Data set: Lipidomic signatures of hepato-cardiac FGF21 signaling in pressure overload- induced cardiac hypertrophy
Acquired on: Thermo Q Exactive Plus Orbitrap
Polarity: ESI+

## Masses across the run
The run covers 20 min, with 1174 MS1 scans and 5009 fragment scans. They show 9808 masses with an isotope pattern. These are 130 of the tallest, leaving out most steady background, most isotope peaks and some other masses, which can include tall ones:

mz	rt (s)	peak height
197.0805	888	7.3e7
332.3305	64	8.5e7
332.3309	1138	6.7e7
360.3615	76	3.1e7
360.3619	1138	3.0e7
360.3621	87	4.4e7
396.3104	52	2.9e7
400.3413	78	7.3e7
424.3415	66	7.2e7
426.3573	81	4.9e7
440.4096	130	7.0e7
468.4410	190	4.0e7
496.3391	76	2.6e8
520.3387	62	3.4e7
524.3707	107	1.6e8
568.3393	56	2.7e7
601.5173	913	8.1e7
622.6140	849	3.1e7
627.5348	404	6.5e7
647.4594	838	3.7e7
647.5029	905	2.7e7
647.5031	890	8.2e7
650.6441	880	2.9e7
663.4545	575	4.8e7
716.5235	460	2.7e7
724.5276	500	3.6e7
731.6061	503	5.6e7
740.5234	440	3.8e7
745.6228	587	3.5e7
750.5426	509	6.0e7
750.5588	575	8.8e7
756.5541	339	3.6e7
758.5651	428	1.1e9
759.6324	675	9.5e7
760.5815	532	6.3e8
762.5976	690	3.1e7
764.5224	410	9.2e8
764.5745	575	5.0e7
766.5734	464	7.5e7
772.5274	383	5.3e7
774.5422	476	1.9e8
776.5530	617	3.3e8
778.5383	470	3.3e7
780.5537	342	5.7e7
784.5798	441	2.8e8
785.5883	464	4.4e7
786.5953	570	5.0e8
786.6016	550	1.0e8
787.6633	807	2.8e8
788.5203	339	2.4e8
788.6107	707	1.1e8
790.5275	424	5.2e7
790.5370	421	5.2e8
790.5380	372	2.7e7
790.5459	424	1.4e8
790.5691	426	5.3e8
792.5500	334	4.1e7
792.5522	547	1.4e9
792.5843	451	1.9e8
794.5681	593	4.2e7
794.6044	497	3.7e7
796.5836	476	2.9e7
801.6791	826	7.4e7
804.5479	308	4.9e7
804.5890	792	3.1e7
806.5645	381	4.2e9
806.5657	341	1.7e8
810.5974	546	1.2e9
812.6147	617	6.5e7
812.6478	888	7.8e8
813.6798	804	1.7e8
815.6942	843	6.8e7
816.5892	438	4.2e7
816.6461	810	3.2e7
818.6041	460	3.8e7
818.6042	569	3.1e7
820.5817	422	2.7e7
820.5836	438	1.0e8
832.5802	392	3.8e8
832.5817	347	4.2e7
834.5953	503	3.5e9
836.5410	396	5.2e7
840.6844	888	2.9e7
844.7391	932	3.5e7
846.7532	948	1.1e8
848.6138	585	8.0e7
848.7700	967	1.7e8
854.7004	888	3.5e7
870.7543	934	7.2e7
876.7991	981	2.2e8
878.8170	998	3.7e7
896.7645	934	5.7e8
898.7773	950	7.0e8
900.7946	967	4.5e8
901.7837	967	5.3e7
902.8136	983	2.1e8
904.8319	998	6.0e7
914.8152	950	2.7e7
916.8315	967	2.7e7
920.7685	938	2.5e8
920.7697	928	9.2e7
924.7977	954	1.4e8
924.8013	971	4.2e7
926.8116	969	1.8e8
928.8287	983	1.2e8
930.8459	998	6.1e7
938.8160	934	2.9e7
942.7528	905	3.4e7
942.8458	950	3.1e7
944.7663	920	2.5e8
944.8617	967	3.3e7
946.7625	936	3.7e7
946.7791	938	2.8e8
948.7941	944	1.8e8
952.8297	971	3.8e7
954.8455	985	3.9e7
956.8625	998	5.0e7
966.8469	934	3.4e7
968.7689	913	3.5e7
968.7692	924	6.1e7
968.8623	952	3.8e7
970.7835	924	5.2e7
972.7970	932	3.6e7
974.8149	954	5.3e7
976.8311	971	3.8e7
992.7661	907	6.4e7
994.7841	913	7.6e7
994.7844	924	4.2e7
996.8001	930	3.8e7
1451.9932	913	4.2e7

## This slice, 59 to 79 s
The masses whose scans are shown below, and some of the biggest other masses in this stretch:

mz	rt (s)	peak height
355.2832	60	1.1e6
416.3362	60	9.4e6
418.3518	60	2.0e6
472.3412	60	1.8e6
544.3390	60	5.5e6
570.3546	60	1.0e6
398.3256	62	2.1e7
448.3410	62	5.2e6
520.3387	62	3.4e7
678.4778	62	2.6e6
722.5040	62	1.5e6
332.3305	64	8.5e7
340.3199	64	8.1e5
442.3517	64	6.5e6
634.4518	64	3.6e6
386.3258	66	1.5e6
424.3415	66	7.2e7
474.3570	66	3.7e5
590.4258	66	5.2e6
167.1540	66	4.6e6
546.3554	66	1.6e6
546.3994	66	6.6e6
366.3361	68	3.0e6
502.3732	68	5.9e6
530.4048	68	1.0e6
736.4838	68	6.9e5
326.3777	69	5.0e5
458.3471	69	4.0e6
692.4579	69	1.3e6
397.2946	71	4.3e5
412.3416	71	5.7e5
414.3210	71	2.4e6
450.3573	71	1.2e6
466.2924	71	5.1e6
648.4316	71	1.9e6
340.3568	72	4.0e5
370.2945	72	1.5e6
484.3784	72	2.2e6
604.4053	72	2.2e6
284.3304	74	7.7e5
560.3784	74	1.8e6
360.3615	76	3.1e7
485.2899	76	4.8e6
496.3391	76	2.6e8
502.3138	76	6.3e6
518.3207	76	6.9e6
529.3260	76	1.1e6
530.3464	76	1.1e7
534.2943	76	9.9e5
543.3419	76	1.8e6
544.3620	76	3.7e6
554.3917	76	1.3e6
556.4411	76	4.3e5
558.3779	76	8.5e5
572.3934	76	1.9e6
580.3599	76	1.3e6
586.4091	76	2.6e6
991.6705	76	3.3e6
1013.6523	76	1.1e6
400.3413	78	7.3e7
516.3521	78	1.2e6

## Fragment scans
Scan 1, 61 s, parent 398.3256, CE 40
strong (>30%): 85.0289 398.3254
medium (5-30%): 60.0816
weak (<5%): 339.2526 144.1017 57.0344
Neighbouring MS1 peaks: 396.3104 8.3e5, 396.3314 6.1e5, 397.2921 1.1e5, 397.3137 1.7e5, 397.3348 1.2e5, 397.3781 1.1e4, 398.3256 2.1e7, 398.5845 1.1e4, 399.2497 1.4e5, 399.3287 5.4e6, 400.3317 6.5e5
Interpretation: CAR 16:1, C23H43NO4, [M+H]+; acylcarnitine by its class-specific fragments. Double-bond position and branching are not determined.
Peak formulas, by exact mass: 60.0816 C3H10N+ | 85.0289 C4H5O2+ | 398.3254 C23H44NO4+ (precursor)

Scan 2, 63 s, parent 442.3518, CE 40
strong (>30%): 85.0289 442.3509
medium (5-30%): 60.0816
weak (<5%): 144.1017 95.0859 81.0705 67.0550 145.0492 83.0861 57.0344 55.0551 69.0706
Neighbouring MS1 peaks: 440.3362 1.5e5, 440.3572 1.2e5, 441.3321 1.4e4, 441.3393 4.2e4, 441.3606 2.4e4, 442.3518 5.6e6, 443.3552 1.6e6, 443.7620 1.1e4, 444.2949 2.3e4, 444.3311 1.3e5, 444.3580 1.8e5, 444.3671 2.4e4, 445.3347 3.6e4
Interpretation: Fragments are those of a acylcarnitine. Mass fits CAR 18:1;O, C25H47NO5, as [M+H]+.
Peak formulas, by exact mass: 60.0816 C3H10N+ | 85.0289 C4H5O2+ | 442.3509 C25H48NO5+ (precursor)

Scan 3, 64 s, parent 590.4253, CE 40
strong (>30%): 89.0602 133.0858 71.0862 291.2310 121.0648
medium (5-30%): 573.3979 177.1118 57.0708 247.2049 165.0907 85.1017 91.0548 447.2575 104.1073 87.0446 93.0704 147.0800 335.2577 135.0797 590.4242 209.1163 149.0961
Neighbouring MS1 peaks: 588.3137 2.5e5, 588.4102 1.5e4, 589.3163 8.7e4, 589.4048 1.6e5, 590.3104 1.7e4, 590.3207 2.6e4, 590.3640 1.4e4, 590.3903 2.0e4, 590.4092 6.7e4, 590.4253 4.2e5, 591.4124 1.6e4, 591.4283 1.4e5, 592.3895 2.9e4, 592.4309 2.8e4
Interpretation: The ion is C31H60NO9+.
Peak formulas, by exact mass: 57.0708 C4H9+ | 71.0862 C5H11+ | 85.1017 C6H13+ | 87.0446 C4H7O2+ | 91.0548 C7H7+ | 93.0704 C7H9+ | 121.0648 C8H9O+ | 147.0800 C10H11O+ | 149.0961 C10H13O+ | 165.0907 C10H13O2+ | 247.2049 C17H27O+ | 291.2310 C19H31O2+ | 447.2575 C22H39O9+ loss of C9H21N | 573.3979 C31H57O9+ loss of NH3 | 590.4242 C31H60NO9+ (precursor)

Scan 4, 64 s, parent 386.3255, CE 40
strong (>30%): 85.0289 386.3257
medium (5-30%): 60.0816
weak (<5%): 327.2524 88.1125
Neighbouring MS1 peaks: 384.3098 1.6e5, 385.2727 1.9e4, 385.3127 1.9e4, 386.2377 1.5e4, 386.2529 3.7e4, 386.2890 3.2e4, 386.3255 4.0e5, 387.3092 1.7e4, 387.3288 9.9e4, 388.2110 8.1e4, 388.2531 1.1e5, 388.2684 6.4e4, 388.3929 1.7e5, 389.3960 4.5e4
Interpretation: Fragments are those of a acylcarnitine. Mass fits CAR 15:0, C22H43NO4, as [M+H]+. Branching and the place of the chain on the backbone are not determined.
Peak formulas, by exact mass: 60.0816 C3H10N+ | 85.0289 C4H5O2+ | 327.2524 C19H35O4+ loss of C3H9N | 386.3257 C22H44NO4+ (precursor)

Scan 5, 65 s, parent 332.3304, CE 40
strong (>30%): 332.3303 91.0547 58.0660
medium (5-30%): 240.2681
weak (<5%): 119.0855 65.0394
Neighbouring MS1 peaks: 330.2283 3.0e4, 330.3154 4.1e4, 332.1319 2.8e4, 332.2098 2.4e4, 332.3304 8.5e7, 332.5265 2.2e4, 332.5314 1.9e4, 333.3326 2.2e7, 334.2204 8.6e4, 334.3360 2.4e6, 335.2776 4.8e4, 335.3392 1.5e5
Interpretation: [M]+ of C23H42N: Benzyl-dimethyl-tetradecylammonium, CCCCCCCCCCCCCC[N+](C)(C)Cc1ccccc1, or an isomer much like it. Class: Benzene and substituted derivatives.
Peak formulas, by exact mass: 58.0660 C3H8N+ | 91.0547 C7H7+ | 119.0855 C9H11+ | 240.2681 C16H34N+ loss of C7H8 | 332.3303 C23H42N+ (precursor)

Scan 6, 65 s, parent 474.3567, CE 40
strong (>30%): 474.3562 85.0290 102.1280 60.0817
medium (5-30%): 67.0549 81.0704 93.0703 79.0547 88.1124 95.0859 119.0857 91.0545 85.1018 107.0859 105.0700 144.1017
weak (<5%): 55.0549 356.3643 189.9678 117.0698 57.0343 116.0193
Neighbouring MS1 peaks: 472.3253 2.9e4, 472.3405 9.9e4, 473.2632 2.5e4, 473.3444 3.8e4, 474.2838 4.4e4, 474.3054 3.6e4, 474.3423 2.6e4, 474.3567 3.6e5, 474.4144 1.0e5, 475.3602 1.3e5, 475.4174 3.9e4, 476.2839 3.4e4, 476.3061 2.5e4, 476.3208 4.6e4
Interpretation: The ion is C29H48NO4+.
Peak formulas, by exact mass: 55.0549 C4H7+ | 57.0343 C3H5O+ | 60.0817 C3H10N+ | 67.0549 C5H7+ | 79.0547 C6H7+ | 81.0704 C6H9+ | 85.0290 C4H5O2+ | 85.1018 C6H13+ | 88.1124 C5H14N+ | 91.0545 C7H7+ | 93.0703 C7H9+ | 95.0859 C7H11+ | 102.1280 C6H16N+ | 105.0700 C8H9+ | 107.0859 C8H11+ | 117.0698 C9H9+ | 119.0857 C9H11+ | 144.1017 C7H14NO2+ | 474.3562 C29H48NO4+ (precursor)

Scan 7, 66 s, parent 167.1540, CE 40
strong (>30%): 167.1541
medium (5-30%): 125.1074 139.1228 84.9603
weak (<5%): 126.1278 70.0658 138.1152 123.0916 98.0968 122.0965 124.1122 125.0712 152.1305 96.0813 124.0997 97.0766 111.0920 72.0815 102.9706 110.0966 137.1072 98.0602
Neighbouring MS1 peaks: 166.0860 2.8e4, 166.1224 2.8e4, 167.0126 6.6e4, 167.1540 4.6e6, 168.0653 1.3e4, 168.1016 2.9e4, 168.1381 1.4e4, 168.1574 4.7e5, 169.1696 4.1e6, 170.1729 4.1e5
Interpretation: The ion is C10H19N2+.
Peak formulas, by exact mass: 70.0658 C4H8N+ loss of C6H11N | 72.0815 C4H10N+ loss of C6H9N | 96.0813 C6H10N+ loss of C4H9N | 97.0766 C5H9N2+ loss of C5H10 | 98.0968 C6H12N+ loss of C4H7N | 111.0920 C6H11N2+ loss of C4H8 | 122.0965 C8H12N+ loss of C2H7N | 123.0916 C7H11N2+ loss of C3H8 | 124.1122 C8H14N+ loss of C2H5N | 125.1074 C7H13N2+ loss of C3H6 | 126.1278 C8H16N+ loss of C2H3N | 139.1228 C8H15N2+ loss of C2H4 | 167.1541 C10H19N2+ (precursor)

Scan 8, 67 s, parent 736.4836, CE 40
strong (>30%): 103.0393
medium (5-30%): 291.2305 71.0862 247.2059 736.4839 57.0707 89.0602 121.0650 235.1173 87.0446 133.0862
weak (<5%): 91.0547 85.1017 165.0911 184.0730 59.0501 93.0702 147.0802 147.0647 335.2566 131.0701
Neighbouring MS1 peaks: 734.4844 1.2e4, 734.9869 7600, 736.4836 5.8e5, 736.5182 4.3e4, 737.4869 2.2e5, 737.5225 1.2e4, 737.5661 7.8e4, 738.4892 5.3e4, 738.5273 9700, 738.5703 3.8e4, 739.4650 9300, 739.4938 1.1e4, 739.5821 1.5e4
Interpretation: Likely formula C37H66O13 ([M+NH4]+, ion C37H70NO13+).
Peak formulas, by exact mass: 57.0707 C4H9+ | 71.0862 C5H11+ | 85.1017 C6H13+ | 87.0446 C4H7O2+ | 89.0602 C4H9O2+ | 91.0547 C7H7+ | 103.0393 C4H7O3+ | 121.0650 C8H9O+ | 133.0862 C6H13O3+ | 235.1173 C10H19O6+ | 247.2059 C17H27O+ | 736.4839 C37H70NO13+ (precursor)
Possible structures for C37H66O13 [M+NH4]+ (probability): CCCCCCCCCc1ccc(OCCOCCOCCOCCOCCOCCOCCOCCOCCOCCOCC(=O)O)cc1, p=0.45 | CCC(C)CCC(CC)c1ccc(OCCOCCOCCOCCOCCOCCOCCOCCOCCOCCOCC(=O)O)cc1, p=0.07 | something else, p=0.48

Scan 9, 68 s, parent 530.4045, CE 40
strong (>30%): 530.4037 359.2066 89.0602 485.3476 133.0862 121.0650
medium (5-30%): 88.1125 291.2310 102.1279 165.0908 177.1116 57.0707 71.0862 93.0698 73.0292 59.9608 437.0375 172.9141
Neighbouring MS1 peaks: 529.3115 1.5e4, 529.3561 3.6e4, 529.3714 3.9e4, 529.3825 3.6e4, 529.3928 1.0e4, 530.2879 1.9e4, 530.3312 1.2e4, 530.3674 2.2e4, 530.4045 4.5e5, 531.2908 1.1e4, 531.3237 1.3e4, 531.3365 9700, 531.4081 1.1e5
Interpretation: The ion is C29H56NO7+.
Peak formulas, by exact mass: 57.0707 C4H9+ | 71.0862 C5H11+ | 73.0292 C3H5O2+ | 93.0698 C7H9+ | 121.0650 C8H9O+ | 165.0908 C10H13O2+ | 291.2310 C19H31O2+ | 359.2066 C18H31O7+ loss of C11H25N | 485.3476 C27H49O7+ loss of C2H7N | 530.4037 C29H56NO7+ (precursor)

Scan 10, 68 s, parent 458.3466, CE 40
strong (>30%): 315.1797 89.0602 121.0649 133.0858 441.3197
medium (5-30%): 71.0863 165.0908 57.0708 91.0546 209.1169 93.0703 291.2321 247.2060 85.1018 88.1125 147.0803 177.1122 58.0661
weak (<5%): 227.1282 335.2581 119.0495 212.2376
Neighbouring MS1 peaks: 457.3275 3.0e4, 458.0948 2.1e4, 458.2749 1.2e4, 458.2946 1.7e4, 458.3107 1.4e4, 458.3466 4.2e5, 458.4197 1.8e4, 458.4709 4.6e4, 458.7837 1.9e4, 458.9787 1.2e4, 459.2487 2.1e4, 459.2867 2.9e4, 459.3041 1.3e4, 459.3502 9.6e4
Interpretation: The ion is C25H48NO6+.
Peak formulas, by exact mass: 57.0708 C4H9+ | 71.0863 C5H11+ | 85.1018 C6H13+ | 91.0546 C7H7+ | 93.0703 C7H9+ | 119.0495 C8H7O+ | 121.0649 C8H9O+ | 147.0803 C10H11O+ | 165.0908 C10H13O2+ | 209.1169 C12H17O3+ | 212.2376 C14H30N+ | 227.1282 C12H19O4+ | 247.2060 C17H27O+ | 315.1797 C16H27O6+ loss of C9H21N | 441.3197 C25H45O6+ loss of NH3

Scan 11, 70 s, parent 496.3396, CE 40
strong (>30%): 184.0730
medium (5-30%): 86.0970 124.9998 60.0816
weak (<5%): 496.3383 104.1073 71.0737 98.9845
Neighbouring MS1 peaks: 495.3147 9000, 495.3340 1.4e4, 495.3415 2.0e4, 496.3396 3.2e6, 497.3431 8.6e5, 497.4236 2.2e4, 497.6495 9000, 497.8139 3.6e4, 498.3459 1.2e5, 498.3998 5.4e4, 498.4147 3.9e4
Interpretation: [M+H]+ of LPC 16:0, C24H50NO7P (rule-based lipid annotation).
Peak formulas, by exact mass: 60.0816 C3H10N+ | 86.0970 C5H12N+ | 124.9998 C2H6O4P+ | 184.0730 C5H15NO4P+ | 496.3383 C24H51NO7P+ (precursor)

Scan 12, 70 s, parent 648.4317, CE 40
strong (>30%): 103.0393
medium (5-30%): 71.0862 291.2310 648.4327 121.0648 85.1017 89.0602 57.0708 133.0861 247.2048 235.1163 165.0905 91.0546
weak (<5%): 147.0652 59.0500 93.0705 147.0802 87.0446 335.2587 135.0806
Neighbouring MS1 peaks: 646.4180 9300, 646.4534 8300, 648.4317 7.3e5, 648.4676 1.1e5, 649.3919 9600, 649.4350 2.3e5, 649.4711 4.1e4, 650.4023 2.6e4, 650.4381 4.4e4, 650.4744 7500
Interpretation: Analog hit: Nonoxynol-9 | CCCCCCCCCc1ccc(OCCOCCOCCOCCOCCOCCOCCOCCOCCO)cc1 | [M+NH4]+ | delta +13.9793 | +O -H2. (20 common, 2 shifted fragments) So [M+NH4]+ of C33H58O11. Suggests CH2 oxidized to a carbonyl. The link is tentative.
Peak formulas, by exact mass: 57.0708 C4H9+ | 71.0862 C5H11+ | 85.1017 C6H13+ | 87.0446 C4H7O2+ | 89.0602 C4H9O2+ | 91.0546 C7H7+ | 93.0705 C7H9+ | 103.0393 C4H7O3+ | 121.0648 C8H9O+ | 133.0861 C6H13O3+ | 135.0806 C9H11O+ | 147.0652 C6H11O4+ | 147.0802 C10H11O+ | 165.0905 C10H13O2+ | 291.2310 C19H31O2+ | 335.2587 C21H35O3+ | 648.4327 C33H62NO11+ (precursor)

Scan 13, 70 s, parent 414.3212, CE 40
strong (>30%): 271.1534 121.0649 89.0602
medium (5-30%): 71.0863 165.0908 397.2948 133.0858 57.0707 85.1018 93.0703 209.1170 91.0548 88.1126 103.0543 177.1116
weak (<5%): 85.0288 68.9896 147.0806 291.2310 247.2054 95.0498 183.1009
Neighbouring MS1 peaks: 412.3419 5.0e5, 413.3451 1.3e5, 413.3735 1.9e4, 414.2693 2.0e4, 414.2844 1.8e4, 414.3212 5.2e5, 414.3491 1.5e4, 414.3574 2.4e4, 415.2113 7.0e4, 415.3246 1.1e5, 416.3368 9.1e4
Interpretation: The ion is C23H44NO5+.
Peak formulas, by exact mass: 57.0707 C4H9+ | 71.0863 C5H11+ | 85.0288 C4H5O2+ | 85.1018 C6H13+ | 91.0548 C7H7+ | 93.0703 C7H9+ | 103.0543 C8H7+ | 121.0649 C8H9O+ | 147.0806 C10H11O+ | 165.0908 C10H13O2+ | 209.1170 C12H17O3+ | 271.1534 C14H23O5+ loss of C9H21N | 397.2948 C23H41O5+ loss of NH3

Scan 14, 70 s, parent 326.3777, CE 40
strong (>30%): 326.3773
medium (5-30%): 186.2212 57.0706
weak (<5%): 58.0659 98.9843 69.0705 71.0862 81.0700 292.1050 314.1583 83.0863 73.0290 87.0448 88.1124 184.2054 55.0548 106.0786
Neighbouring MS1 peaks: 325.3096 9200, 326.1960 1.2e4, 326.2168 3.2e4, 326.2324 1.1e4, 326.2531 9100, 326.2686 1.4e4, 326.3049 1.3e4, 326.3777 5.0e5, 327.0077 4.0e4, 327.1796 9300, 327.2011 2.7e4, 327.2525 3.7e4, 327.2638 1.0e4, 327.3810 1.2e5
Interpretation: [M]+ of C22H48N: Didecyl-dimethylammonium, CCCCCCCCCC[N+](C)(C)CCCCCCCCCC, or an isomer much like it.
Peak formulas, by exact mass: 55.0548 C4H7+ | 57.0706 C4H9+ | 58.0659 C3H8N+ | 69.0705 C5H9+ | 71.0862 C5H11+ | 83.0863 C6H11+ | 88.1124 C5H14N+ | 184.2054 C12H26N+ loss of C10H22 | 186.2212 C12H28N+ loss of C10H20 | 326.3773 C22H48N+ (precursor)

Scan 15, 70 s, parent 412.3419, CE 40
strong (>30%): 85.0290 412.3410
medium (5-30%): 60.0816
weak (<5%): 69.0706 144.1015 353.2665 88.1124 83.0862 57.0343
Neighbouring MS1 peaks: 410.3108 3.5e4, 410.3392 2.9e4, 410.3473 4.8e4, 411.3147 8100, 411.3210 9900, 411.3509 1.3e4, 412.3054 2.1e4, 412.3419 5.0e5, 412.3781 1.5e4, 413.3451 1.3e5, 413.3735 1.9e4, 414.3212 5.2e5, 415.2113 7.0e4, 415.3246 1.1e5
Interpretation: Level 3: CAR 17:1 | C24H45NO4 | [M+H]+.
Peak formulas, by exact mass: 60.0816 C3H10N+ | 85.0290 C4H5O2+ | 412.3410 C24H46NO4+ (precursor)

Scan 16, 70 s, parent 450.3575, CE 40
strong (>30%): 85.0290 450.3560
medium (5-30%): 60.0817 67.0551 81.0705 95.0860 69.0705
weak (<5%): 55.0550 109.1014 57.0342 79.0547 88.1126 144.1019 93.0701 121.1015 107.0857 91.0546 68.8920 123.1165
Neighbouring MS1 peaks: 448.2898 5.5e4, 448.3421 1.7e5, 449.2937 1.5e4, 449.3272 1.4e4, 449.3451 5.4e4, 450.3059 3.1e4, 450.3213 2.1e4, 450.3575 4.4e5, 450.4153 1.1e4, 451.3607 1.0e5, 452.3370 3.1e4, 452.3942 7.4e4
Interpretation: The ion is C27H48NO4+. Class: Fatty Acyls.
Peak formulas, by exact mass: 55.0550 C4H7+ | 57.0342 C3H5O+ | 60.0817 C3H10N+ | 67.0551 C5H7+ | 69.0705 C5H9+ | 79.0547 C6H7+ | 81.0705 C6H9+ | 85.0290 C4H5O2+ | 95.0860 C7H11+ | 109.1014 C8H13+ | 450.3560 C27H48NO4+ (precursor)

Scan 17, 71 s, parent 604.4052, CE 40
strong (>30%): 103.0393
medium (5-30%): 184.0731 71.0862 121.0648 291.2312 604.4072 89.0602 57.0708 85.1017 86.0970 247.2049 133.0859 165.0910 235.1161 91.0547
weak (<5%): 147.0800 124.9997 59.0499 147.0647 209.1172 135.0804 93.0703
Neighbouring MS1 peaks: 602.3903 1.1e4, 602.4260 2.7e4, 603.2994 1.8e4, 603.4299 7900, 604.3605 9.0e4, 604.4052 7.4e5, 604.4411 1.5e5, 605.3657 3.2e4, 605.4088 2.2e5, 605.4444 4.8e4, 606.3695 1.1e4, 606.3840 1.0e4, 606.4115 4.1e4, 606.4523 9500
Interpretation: The ion is C31H58NO10+.
Peak formulas, by exact mass: 57.0708 C4H9+ | 59.0499 C3H7O+ | 71.0862 C5H11+ | 85.1017 C6H13+ | 89.0602 C4H9O2+ | 91.0547 C7H7+ | 103.0393 C4H7O3+ | 121.0648 C8H9O+ | 133.0859 C6H13O3+ | 147.0647 C6H11O4+ | 147.0800 C10H11O+ | 165.0910 C10H13O2+ | 247.2049 C17H27O+ | 291.2312 C19H31O2+ | 604.4072 C31H58NO10+ (precursor)

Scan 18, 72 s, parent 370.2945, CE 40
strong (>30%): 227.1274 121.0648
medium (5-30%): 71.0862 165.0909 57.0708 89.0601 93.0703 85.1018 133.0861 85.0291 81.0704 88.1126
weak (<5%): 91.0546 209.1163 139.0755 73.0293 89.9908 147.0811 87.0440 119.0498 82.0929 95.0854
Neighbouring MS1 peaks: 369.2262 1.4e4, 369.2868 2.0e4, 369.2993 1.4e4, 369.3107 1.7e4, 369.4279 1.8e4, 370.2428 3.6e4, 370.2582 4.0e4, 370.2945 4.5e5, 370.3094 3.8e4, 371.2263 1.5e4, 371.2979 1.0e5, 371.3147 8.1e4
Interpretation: The ion is C21H40NO4+. Class: Phenol ethers.
Peak formulas, by exact mass: 57.0708 C4H9+ | 71.0862 C5H11+ | 81.0704 C6H9+ | 85.0291 C4H5O2+ | 85.1018 C6H13+ | 91.0546 C7H7+ | 93.0703 C7H9+ | 121.0648 C8H9O+ | 165.0909 C10H13O2+ | 227.1274 C12H19O4+ loss of C9H21N

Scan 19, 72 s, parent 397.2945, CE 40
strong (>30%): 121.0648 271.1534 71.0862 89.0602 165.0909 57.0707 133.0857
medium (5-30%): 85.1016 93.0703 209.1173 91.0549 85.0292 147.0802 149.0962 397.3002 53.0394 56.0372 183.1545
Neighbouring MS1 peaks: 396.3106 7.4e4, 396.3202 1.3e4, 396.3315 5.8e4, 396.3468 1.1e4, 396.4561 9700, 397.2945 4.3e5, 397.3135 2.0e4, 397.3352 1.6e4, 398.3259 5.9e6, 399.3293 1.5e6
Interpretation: Appears at about the same time as scan 13, whose fragments include this mass, so it may be a piece formed before the scan. Going by this scan only: The ion is C23H41O5+.
Peak formulas, by exact mass: 53.0394 C4H5+ | 57.0707 C4H9+ | 71.0862 C5H11+ | 85.0292 C4H5O2+ | 85.1016 C6H13+ | 91.0549 C7H7+ | 93.0703 C7H9+ | 121.0648 C8H9O+ | 147.0802 C10H11O+ | 149.0962 C10H13O+ | 165.0909 C10H13O2+ | 209.1173 C12H17O3+ loss of C11H24O2 | 271.1534 C14H23O5+ loss of C9H18 | 397.3002 C23H41O5+ (precursor)

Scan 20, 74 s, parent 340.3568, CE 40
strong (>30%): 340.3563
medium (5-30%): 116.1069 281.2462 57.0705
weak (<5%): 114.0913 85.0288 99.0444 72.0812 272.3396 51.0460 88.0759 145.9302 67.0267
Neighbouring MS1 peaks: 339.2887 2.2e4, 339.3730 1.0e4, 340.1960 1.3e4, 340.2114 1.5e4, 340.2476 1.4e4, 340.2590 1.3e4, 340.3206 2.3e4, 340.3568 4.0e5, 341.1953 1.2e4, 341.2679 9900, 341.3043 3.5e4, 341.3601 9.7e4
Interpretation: The ion is C22H46NO+.
Peak formulas, by exact mass: 57.0705 C4H9+ | 72.0812 C4H10N+ | 88.0759 C4H10NO+ | 114.0913 C6H12NO+ | 116.1069 C6H14NO+ | 340.3563 C22H46NO+ (precursor)
Possible structures (probability): 4-ethyl-4-hexadecylmorpholin-4-ium, CCCCCCCCCCCCCCCC[N+]1(CC)CCOCC1 as [M]+, p=0.21 | Docosanamide, CCCCCCCCCCCCCCCCCCCCCC(N)=O as [M+H]+, p=0.11 | something else, p=0.68

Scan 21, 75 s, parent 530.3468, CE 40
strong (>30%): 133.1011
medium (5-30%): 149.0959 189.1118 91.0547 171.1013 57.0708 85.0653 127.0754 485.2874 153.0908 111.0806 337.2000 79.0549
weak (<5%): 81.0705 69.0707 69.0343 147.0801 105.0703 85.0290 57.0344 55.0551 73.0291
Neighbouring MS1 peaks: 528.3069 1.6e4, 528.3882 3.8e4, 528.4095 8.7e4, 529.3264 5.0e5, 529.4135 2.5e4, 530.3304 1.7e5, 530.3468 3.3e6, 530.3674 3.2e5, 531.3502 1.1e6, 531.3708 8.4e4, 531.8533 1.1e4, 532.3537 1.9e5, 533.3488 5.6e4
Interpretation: Likely formula C31H44O6 ([M+NH4]+, ion C31H48NO6+).
Peak formulas, by exact mass: 57.0708 C4H9+ | 69.0343 C4H5O+ | 69.0707 C5H9+ | 79.0549 C6H7+ | 81.0705 C6H9+ | 85.0653 C5H9O+ | 91.0547 C7H7+ | 111.0806 C7H11O+ | 127.0754 C7H11O2+ | 133.1011 C10H13+ | 149.0959 C10H13O+ | 153.0908 C9H13O2+ | 171.1013 C9H15O3+ | 189.1118 C9H17O4+ | 337.2000 C19H29O5+ loss of C12H19NO

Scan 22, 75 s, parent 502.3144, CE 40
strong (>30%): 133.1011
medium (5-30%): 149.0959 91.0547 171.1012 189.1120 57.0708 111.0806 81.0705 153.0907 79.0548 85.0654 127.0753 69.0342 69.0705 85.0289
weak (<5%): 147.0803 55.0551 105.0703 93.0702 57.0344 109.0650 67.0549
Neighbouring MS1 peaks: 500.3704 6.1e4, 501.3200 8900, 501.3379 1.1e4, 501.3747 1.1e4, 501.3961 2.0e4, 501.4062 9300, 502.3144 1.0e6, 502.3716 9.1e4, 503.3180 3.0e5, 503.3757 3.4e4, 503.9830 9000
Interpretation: C29H40O6, [M+NH4]+: CCCc1ccc(C2OC(C(O)CO)C3OC(c4ccc(CCC)cc4)OC(CCC)C3O2)cc1 or an isomer (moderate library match).
Peak formulas, by exact mass: 79.0548 C6H7+ | 85.0654 C5H9O+ | 91.0547 C7H7+ | 105.0703 C8H9+ | 109.0650 C7H9O+ | 133.1011 C10H13+ | 147.0803 C10H11O+ | 149.0959 C10H13O+ | 153.0907 C9H13O2+ | 171.1012 C9H15O3+ | 189.1120 C9H17O4+

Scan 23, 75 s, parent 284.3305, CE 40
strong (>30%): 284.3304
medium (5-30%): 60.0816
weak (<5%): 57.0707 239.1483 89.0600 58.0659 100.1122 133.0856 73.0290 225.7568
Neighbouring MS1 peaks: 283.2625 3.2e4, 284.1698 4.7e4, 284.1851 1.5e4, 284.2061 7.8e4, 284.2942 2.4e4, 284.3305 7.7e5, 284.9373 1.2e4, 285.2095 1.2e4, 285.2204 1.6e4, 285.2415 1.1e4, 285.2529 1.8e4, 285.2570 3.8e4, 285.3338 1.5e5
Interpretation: Likely formula C19H42N ([M]+, ion C19H42N+).
Peak formulas, by exact mass: 57.0707 C4H9+ | 58.0659 C3H8N+ | 60.0816 C3H10N+ | 100.1122 C6H14N+ loss of C13H28 | 284.3304 C19H42N+ (precursor)
Possible structures for C19H42N [M]+ (probability): cetrimonium, CCCCCCCCCCCCCCCC[N+](C)(C)C, p=0.11 | something else, p=0.89

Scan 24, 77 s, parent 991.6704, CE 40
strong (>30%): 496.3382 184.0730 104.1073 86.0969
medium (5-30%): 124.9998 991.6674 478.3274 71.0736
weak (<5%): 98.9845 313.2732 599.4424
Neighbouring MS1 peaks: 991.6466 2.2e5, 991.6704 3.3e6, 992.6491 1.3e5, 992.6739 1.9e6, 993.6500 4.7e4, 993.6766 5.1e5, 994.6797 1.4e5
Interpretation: Appears at about the same time as scan 11, and together they fit one molecule, C24H50NO7P, as [M+H]+ there and [2M+H]+ here. That would make the ion C48H101N2O14P2+.
Peak formulas, by exact mass: 86.0969 C5H12N+ | 104.1073 C5H14NO+ | 124.9998 C2H6O4P+ | 184.0730 C5H15NO4P+ | 991.6674 C48H101N2O14P2+ (precursor)

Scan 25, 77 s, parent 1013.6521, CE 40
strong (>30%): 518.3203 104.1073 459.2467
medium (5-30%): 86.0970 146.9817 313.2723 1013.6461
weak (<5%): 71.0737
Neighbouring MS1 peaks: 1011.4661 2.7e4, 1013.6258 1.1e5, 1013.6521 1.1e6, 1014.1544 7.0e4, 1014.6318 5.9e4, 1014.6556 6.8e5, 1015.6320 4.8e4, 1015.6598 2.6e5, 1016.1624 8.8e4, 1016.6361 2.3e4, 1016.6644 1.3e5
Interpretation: Appears at about the same time as scan 11, and the two masses fit one molecule, C24H50NO7P, as [M+H]+ there and [2M+Na]+ here. That would make the ion C48H100N2NaO14P2+.
Peak formulas, by exact mass: 86.0970 C5H12N+ | 104.1073 C5H14NO+ | 146.9817 C2H5NaO4P+ | 1013.6461 C48H100N2NaO14P2+ (precursor)

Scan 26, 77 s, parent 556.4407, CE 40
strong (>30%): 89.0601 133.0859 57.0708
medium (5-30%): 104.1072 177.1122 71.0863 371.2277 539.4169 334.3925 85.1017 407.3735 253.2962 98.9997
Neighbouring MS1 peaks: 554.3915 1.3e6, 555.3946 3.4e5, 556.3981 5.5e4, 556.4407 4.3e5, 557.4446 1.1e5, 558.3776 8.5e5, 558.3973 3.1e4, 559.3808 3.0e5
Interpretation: The ion is C28H62NO9+.
Peak formulas, by exact mass: 57.0708 C4H9+ | 71.0863 C5H11+ | 85.1017 C6H13+ | 89.0601 C4H9O2+ | 133.0859 C6H13O3+ | 177.1122 C8H17O4+ | 371.2277 C16H35O9+ loss of C12H27N | 539.4169 C28H59O9+ loss of NH3

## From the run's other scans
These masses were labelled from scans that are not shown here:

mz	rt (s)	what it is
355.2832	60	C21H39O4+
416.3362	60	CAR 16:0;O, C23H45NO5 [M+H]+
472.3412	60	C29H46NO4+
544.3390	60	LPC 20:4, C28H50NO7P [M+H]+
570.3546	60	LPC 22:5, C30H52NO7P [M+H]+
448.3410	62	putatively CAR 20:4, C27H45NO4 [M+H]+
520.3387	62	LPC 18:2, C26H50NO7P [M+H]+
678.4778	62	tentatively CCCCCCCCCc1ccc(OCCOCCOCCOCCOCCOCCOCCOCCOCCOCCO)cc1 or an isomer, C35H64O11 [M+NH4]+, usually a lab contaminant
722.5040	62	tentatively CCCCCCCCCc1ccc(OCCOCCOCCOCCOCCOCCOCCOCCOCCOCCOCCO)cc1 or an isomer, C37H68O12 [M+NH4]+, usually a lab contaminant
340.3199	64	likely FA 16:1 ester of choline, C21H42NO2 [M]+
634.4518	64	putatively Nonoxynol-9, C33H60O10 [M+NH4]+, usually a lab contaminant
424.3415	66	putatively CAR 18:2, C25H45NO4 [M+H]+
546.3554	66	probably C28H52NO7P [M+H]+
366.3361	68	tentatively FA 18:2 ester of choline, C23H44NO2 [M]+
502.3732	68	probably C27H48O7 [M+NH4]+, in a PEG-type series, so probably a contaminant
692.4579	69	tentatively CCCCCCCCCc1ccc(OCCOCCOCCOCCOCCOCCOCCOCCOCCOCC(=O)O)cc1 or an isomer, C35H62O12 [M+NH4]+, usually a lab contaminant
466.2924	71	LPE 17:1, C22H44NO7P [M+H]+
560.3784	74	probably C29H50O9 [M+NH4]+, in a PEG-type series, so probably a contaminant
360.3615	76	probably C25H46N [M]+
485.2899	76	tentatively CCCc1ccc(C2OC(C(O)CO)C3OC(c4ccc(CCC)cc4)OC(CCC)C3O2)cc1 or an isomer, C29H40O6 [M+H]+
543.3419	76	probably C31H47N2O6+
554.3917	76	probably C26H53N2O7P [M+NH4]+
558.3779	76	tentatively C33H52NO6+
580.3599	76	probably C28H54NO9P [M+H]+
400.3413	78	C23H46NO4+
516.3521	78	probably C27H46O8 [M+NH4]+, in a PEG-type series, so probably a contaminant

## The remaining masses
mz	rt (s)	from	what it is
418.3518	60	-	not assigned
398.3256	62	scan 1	CAR 16:1, C23H43NO4 [M+H]+
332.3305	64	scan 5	Benzyl-dimethyl-tetradecylammonium or an isomer, C23H42N [M]+, usually a lab contaminant
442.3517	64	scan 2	CAR 18:1;O, C25H47NO5 [M+H]+
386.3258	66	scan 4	CAR 15:0, C22H43NO4 [M+H]+
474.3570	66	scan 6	C29H48NO4+
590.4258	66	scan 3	C31H60NO9+, in a PEG-type series, so probably a contaminant
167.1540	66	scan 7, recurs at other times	C10H19N2+ (perhaps background, or a peak's tail)
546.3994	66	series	probably an ethoxylated polymer, one of a series 44.026 Da apart in neutral mass
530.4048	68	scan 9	C29H56NO7+
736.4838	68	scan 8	probably C37H66O13 [M+NH4]+
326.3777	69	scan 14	Didecyl-dimethylammonium or an isomer, C22H48N [M]+, usually a lab contaminant
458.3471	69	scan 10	C25H48NO6+, in a PEG-type series, so probably a contaminant
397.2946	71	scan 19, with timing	C23H41O5+, probably an in-source fragment of the molecule that gives 414.3210 (C23H44NO5+), in a PEG-type series, so probably a contaminant
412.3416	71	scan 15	CAR 17:1, C24H45NO4 [M+H]+
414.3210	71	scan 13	C23H44NO5+, in a PEG-type series, so probably a contaminant
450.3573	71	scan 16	C27H48NO4+
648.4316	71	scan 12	probably C33H58O11 [M+NH4]+, in a PEG-type series, so probably a contaminant
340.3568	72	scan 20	C22H46NO+
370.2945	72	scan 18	C21H40NO4+, in a PEG-type series, so probably a contaminant
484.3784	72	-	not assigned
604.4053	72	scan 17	C31H58NO10+, in a PEG-type series, so probably a contaminant
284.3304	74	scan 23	probably C19H42N [M]+
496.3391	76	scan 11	LPC 16:0, C24H50NO7P [M+H]+
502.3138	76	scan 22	tentatively CCCc1ccc(C2OC(C(O)CO)C3OC(c4ccc(CCC)cc4)OC(CCC)C3O2)cc1 or an isomer, C29H40O6 [M+NH4]+
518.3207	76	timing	probably [M+Na]+ of the molecule that gives 496.3391 (LPC 16:0)
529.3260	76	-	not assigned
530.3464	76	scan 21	probably C31H44O6 [M+NH4]+
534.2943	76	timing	probably [M+K]+ of the molecule that gives 496.3391 (LPC 16:0)
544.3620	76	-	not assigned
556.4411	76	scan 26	C28H62NO9+
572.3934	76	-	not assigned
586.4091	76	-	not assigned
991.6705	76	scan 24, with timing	probably [2M+H]+ of the molecule that gives 496.3391 (LPC 16:0)
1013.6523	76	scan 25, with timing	probably [2M+Na]+ of the molecule that gives 496.3391 (LPC 16:0)

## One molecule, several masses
- At 76 s, 5 masses probably come from one molecule, LPC 16:0 (C24H50NO7P): 496.3391 [M+H]+, 518.3207 [M+Na]+, 534.2943 [M+K]+, 991.6705 [2M+H]+ and 1013.6523 [2M+Na]+.